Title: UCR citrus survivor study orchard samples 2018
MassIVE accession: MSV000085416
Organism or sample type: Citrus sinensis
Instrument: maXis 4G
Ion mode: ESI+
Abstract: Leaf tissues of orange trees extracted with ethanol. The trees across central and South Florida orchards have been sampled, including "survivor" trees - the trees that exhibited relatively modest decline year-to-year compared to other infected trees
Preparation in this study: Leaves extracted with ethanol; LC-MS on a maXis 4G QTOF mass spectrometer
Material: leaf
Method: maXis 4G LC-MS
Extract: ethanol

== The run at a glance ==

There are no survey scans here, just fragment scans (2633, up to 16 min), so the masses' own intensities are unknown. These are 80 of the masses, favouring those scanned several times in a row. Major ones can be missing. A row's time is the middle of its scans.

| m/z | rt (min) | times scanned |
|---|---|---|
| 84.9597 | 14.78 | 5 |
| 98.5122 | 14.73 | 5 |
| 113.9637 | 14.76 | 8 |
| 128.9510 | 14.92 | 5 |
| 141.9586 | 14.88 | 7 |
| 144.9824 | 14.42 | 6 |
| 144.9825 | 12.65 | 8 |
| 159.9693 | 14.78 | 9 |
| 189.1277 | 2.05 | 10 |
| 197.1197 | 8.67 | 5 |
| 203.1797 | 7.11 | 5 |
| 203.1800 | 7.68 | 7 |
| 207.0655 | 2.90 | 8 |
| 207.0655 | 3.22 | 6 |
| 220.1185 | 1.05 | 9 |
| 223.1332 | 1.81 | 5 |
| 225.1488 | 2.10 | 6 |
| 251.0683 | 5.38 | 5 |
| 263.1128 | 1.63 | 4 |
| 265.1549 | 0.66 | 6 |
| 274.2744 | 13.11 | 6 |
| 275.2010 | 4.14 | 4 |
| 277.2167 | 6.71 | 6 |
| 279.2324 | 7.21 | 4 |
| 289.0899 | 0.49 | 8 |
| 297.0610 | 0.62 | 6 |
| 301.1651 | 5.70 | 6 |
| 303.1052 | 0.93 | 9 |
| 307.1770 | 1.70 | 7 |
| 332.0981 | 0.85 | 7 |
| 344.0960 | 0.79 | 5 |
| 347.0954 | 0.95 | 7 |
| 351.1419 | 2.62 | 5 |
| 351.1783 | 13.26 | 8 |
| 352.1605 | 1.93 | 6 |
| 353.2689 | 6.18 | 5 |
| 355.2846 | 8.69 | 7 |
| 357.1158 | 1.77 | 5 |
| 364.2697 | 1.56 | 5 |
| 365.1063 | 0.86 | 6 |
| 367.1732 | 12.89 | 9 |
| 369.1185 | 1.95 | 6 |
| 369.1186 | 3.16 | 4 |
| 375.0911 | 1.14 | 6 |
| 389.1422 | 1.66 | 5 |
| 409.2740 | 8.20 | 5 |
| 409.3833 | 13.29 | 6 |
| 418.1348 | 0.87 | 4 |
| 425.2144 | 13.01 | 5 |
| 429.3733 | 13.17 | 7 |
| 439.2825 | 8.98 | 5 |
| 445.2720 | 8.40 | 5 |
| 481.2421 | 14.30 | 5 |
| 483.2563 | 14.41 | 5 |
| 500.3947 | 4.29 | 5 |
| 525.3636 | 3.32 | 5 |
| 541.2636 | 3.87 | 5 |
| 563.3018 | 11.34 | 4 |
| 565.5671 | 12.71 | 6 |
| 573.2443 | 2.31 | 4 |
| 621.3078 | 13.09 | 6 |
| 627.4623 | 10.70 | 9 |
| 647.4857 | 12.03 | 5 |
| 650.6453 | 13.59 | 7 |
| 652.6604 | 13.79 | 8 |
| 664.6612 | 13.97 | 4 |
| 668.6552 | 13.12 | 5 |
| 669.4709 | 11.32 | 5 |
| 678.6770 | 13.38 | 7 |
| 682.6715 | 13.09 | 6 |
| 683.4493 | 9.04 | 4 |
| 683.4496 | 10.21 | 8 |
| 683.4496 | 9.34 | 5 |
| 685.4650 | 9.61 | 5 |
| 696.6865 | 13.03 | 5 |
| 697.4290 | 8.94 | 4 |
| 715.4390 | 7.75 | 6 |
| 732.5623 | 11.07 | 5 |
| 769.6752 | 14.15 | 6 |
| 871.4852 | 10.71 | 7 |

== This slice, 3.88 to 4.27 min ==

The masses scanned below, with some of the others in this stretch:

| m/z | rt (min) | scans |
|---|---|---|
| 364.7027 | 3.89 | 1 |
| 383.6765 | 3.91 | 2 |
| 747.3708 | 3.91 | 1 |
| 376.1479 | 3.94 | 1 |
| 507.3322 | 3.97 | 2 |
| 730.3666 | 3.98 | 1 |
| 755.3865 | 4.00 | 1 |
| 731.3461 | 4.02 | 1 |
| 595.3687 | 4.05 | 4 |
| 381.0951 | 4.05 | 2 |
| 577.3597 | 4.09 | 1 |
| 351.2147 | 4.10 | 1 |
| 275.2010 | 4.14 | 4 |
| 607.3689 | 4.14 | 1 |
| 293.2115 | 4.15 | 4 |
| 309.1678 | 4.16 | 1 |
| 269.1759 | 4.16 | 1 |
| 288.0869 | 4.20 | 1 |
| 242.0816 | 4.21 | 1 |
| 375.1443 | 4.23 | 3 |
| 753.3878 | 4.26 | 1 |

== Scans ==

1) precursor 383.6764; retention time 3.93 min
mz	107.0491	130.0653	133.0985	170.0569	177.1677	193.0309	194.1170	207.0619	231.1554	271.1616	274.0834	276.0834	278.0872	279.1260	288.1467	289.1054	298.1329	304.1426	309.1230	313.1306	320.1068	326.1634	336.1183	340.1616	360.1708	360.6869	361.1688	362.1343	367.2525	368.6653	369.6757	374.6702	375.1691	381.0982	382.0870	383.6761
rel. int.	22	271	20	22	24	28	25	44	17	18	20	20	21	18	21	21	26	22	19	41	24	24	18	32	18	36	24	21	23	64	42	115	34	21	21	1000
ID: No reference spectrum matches. No confident formula. By mass alone: 130.0653 C9H8N+, 107.0491 C7H7O+.

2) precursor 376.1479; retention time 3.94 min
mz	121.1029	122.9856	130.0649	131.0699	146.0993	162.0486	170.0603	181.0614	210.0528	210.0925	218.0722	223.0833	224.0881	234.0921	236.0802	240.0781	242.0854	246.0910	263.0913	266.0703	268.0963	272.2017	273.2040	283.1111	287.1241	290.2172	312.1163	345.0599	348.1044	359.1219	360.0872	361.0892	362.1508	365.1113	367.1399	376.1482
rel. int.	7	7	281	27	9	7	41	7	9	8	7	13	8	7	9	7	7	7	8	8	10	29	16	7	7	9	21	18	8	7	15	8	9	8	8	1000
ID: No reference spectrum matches. Candidate ion formulas, none certain: C16H21F3N3O4+ 0.87. The first would be C16H20F3N3O4 as [M+H]+. Under C16H21F3N3O4+: peaks explained: 170.0603 C11H8NO+, 130.0649 C9H8N+.

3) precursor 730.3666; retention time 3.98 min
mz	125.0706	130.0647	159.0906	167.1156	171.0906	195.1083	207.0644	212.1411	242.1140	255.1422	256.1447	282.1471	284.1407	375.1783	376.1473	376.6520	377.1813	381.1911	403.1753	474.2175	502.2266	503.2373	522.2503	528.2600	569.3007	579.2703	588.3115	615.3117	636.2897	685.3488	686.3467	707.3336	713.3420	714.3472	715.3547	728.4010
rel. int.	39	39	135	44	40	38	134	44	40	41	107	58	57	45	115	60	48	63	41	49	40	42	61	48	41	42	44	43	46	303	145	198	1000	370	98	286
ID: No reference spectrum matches. Candidate ion formulas, none certain: C39H53N3NaO9+ 0.16. Neutral losses: NH3 to 713.3420.

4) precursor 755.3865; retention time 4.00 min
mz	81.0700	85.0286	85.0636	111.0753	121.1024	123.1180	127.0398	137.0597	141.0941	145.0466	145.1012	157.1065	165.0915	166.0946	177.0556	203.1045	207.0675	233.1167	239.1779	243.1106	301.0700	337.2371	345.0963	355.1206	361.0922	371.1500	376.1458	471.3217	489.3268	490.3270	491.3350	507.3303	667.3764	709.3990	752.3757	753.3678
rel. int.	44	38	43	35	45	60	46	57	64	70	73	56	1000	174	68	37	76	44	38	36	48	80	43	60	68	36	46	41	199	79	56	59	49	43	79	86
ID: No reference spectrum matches. No confident formula. By mass alone: 165.0915 C10H13O2+, 145.1012 C11H13+.

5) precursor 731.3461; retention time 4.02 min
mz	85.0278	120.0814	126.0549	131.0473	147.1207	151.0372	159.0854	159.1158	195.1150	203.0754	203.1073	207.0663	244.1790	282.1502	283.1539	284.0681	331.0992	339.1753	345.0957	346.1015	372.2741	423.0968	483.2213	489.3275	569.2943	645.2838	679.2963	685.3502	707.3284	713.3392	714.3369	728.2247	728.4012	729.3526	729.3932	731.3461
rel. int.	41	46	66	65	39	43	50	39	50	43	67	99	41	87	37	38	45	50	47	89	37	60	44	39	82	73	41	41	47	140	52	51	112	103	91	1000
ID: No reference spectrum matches. No confident formula. Neutral losses: C6H10O5 to 569.2943. By mass alone: 126.0549 C6H8NO2+, 120.0814 C8H10N+.

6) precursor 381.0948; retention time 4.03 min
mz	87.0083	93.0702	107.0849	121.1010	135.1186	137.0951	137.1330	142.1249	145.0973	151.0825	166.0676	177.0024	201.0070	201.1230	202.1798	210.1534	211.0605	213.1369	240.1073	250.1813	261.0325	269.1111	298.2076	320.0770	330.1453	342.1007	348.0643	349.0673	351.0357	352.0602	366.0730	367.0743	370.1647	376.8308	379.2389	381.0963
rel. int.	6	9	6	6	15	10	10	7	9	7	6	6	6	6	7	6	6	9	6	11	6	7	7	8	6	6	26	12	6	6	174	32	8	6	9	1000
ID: Ion C19H18NaO7+, likely [M+Na]+ of C19H18O7; structure open.

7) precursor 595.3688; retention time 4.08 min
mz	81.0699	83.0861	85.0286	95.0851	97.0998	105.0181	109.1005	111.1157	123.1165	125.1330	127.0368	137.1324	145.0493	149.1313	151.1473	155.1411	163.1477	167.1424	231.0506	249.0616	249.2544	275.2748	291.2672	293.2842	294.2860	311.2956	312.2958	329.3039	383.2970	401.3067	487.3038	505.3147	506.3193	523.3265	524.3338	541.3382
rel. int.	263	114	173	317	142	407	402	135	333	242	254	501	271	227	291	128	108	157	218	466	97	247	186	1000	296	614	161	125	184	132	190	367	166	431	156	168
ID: Ion C29H55O12+, likely [M+H]+ of C29H54O12; structure open.
Peak formulas, by exact mass: 81.0699 C6H9+; 83.0861 C6H11+; 85.0286 C4H5O2+; 95.0851 C7H11+; 105.0181 C3H5O4+; 109.1005 C8H13+; 123.1165 C9H15+; 125.1330 C9H17+; 137.1324 C10H17+; 145.0493 C6H9O4+; 151.1473 C11H19+; 163.1477 C12H19+; 167.1424 C11H19O+; 231.0506 C9H11O7+; 249.0616 C9H13O8+; 293.2842 C20H37O+; 311.2956 C20H39O2+; 401.3067 C26H41O3+; 505.3147 C29H45O7+; 523.3265 C29H47O8+; 524.3338 C29H48O8+•; 541.3382 C29H49O9+ (3 H2O lost)

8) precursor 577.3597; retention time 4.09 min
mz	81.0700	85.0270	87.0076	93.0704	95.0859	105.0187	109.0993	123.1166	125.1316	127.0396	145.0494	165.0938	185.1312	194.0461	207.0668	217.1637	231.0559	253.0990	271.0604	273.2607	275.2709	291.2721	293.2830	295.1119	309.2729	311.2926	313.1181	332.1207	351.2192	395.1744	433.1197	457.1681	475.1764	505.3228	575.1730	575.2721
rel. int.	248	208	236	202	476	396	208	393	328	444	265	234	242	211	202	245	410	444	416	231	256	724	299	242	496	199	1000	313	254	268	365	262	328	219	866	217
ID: Tentative composition C29H53O11+. Another ion of the same compound would help confirm this. Some main peaks are unassigned, so the spectrum may be mixed.

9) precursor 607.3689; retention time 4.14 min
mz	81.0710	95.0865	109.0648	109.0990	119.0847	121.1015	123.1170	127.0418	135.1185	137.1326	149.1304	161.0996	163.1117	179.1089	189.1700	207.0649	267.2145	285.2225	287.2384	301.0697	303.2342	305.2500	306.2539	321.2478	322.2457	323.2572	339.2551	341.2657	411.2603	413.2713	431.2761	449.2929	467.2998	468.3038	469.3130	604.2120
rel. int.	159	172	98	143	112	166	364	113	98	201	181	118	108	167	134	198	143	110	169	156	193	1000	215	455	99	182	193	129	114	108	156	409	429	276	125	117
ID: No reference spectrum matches. No confident formula. By mass alone: 163.1117 C11H15O+, 137.1326 C10H17+, 123.1170 C9H15+, 121.1015 C9H13+, 109.0648 C7H9O+.

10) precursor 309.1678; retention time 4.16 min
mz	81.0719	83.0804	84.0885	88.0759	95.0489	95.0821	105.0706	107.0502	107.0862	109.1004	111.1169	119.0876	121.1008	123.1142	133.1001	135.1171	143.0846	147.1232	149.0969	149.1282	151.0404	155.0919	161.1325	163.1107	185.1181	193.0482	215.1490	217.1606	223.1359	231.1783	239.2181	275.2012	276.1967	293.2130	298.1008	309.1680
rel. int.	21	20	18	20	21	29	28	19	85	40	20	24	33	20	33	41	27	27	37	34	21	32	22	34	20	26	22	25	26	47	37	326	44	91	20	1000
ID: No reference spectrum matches. No confident formula. Neutral losses: C6H10O4 to 163.1107. By mass alone: 161.1325 C12H17+, 149.1282 C6H17N2O2+, 135.1171 C10H15+, 121.1008 C9H13+, 111.1169 C8H15+, 107.0862 C8H11+, 105.0706 C8H9+, 95.0489 C6H7O+, 88.0759 C4H10NO+.

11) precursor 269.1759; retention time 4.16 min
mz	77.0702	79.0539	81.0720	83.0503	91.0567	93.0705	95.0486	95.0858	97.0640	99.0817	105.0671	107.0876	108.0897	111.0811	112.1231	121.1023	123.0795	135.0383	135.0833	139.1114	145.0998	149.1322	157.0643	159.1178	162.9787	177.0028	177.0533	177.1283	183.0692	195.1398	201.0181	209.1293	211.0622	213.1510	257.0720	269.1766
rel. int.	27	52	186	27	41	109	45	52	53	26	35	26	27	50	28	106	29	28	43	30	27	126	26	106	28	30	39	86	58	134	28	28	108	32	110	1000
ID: Tentative composition C15H25O4+. A better scan would help confirm this.

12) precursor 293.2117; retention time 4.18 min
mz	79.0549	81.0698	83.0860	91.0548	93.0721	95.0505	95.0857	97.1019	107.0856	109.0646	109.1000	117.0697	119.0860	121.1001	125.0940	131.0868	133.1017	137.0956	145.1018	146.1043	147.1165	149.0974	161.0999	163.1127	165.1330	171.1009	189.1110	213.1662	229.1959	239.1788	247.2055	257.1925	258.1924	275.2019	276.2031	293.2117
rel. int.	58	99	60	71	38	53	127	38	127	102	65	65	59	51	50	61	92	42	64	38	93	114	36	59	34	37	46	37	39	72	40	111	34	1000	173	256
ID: Ion formula C18H29O3+; adduct and structure open.
Peak formulas, by exact mass: 79.0549 C6H7+; 81.0698 C6H9+; 83.0860 C6H11+; 91.0548 C7H7+; 95.0857 C7H11+; 107.0856 C8H11+; 109.0646 C7H9O+; 117.0697 C9H9+; 119.0860 C9H11+; 133.1017 C10H13+; 137.0956 C9H13O+; 145.1018 C11H13+; 147.1165 C11H15+; 163.1127 C11H15O+; 239.1788 C18H23+ (3 H2O lost); 247.2055 C17H27O+ (CH2O2 lost); 275.2019 C18H27O2+ (H2O lost); 293.2117 C18H29O3+ precursor

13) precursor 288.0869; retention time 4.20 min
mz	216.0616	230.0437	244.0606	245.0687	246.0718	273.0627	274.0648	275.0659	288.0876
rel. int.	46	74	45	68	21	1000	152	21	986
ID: Ion C15H14NO5+, likely [M+H]+ of C15H13NO5; structure open. A better scan would help confirm this.
Peak formulas, by exact mass: 244.0606 C13H10NO4+ (C2H4O lost); 273.0627 C14H11NO5+•; 288.0876 C15H14NO5+ precursor

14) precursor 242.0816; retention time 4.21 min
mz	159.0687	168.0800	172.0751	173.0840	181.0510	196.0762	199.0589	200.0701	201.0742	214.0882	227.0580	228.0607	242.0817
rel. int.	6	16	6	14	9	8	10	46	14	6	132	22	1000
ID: Ion C14H12NO3+, likely [M+H]+ of C14H11NO3; structure open. Likely class: Quinolines and derivatives.
Chance of each structure for C14H11NO3 [M+H]+: 1,3-dihydroxy-N-methylacridone, Cn1c2ccccc2c(=O)c2c(O)cc(O)cc21 (0.49); 3,8-dihydroxy-5-methylphenanthridin-6-one, Cn1c(=O)c2cc(O)ccc2c2ccc(O)cc21 (0.06); 1,3-dihydroxy-8-methyl-10H-acridin-9-one, Cc1cccc2[nH]c3cc(O)cc(O)c3c(=O)c12 (0.05); none of these (0.40)
Peak formulas, by exact mass: 168.0800 C12H10N+ (C2H2O3 lost); 172.0751 C11H10NO+ (C3H2O2 lost); 173.0840 C11H11NO+•; 196.0762 C13H10NO+ (CH2O2 lost); 200.0701 C12H10NO2+ (C2H2O lost); 227.0580 C13H9NO3+•; 242.0817 C14H12NO3+ precursor

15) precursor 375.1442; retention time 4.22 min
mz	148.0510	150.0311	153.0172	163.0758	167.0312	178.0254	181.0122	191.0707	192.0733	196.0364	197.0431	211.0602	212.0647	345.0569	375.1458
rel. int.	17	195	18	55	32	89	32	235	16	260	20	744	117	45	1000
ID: Ion C20H23O7+, likely [M+H]+ of C20H22O7; structure open.
Peak formulas, by exact mass: 150.0311 C8H6O3+•; 163.0758 C10H11O2+; 178.0254 C9H6O4+•; 191.0707 C11H11O3+; 196.0364 C9H8O5+•; 211.0602 C10H11O5+; 375.1458 C20H23O7+ precursor

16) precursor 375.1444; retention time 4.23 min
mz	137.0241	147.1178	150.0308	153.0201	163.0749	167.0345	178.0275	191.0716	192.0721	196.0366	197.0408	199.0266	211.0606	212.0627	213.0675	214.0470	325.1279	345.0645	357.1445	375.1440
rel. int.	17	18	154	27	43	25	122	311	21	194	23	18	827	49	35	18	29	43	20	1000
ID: Ion C20H23O7+, likely [M+H]+ of C20H22O7; structure open.
Peak formulas, by exact mass: 150.0308 C8H6O3+•; 163.0749 C10H11O2+; 196.0366 C9H8O5+•; 211.0606 C10H11O5+; 375.1440 C20H23O7+ precursor

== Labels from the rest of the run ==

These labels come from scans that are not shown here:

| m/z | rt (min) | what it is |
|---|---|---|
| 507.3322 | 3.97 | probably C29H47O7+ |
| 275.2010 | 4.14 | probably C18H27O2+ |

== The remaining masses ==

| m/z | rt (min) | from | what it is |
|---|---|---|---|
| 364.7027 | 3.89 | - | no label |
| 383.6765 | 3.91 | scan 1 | no label |
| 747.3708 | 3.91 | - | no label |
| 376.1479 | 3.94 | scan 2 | no label |
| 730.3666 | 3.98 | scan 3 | no label |
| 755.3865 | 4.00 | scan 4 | no label |
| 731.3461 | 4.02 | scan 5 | no label |
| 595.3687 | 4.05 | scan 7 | probably C29H54O12 [M+H]+ |
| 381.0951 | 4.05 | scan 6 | probably C19H18O7 [M+Na]+ |
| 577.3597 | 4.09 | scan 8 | tentatively C29H53O11+ (the spectrum may be mixed) |
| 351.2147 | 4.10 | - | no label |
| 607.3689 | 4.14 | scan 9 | no label |
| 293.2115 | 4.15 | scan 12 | C18H29O3+ |
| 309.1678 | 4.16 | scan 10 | no label |
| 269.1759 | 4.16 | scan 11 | tentatively C15H25O4+ |
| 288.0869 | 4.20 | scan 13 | probably C15H13NO5 [M+H]+ |
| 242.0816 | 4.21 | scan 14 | probably C14H11NO3 [M+H]+ |
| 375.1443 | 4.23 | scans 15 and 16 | probably C20H22O7 [M+H]+ |
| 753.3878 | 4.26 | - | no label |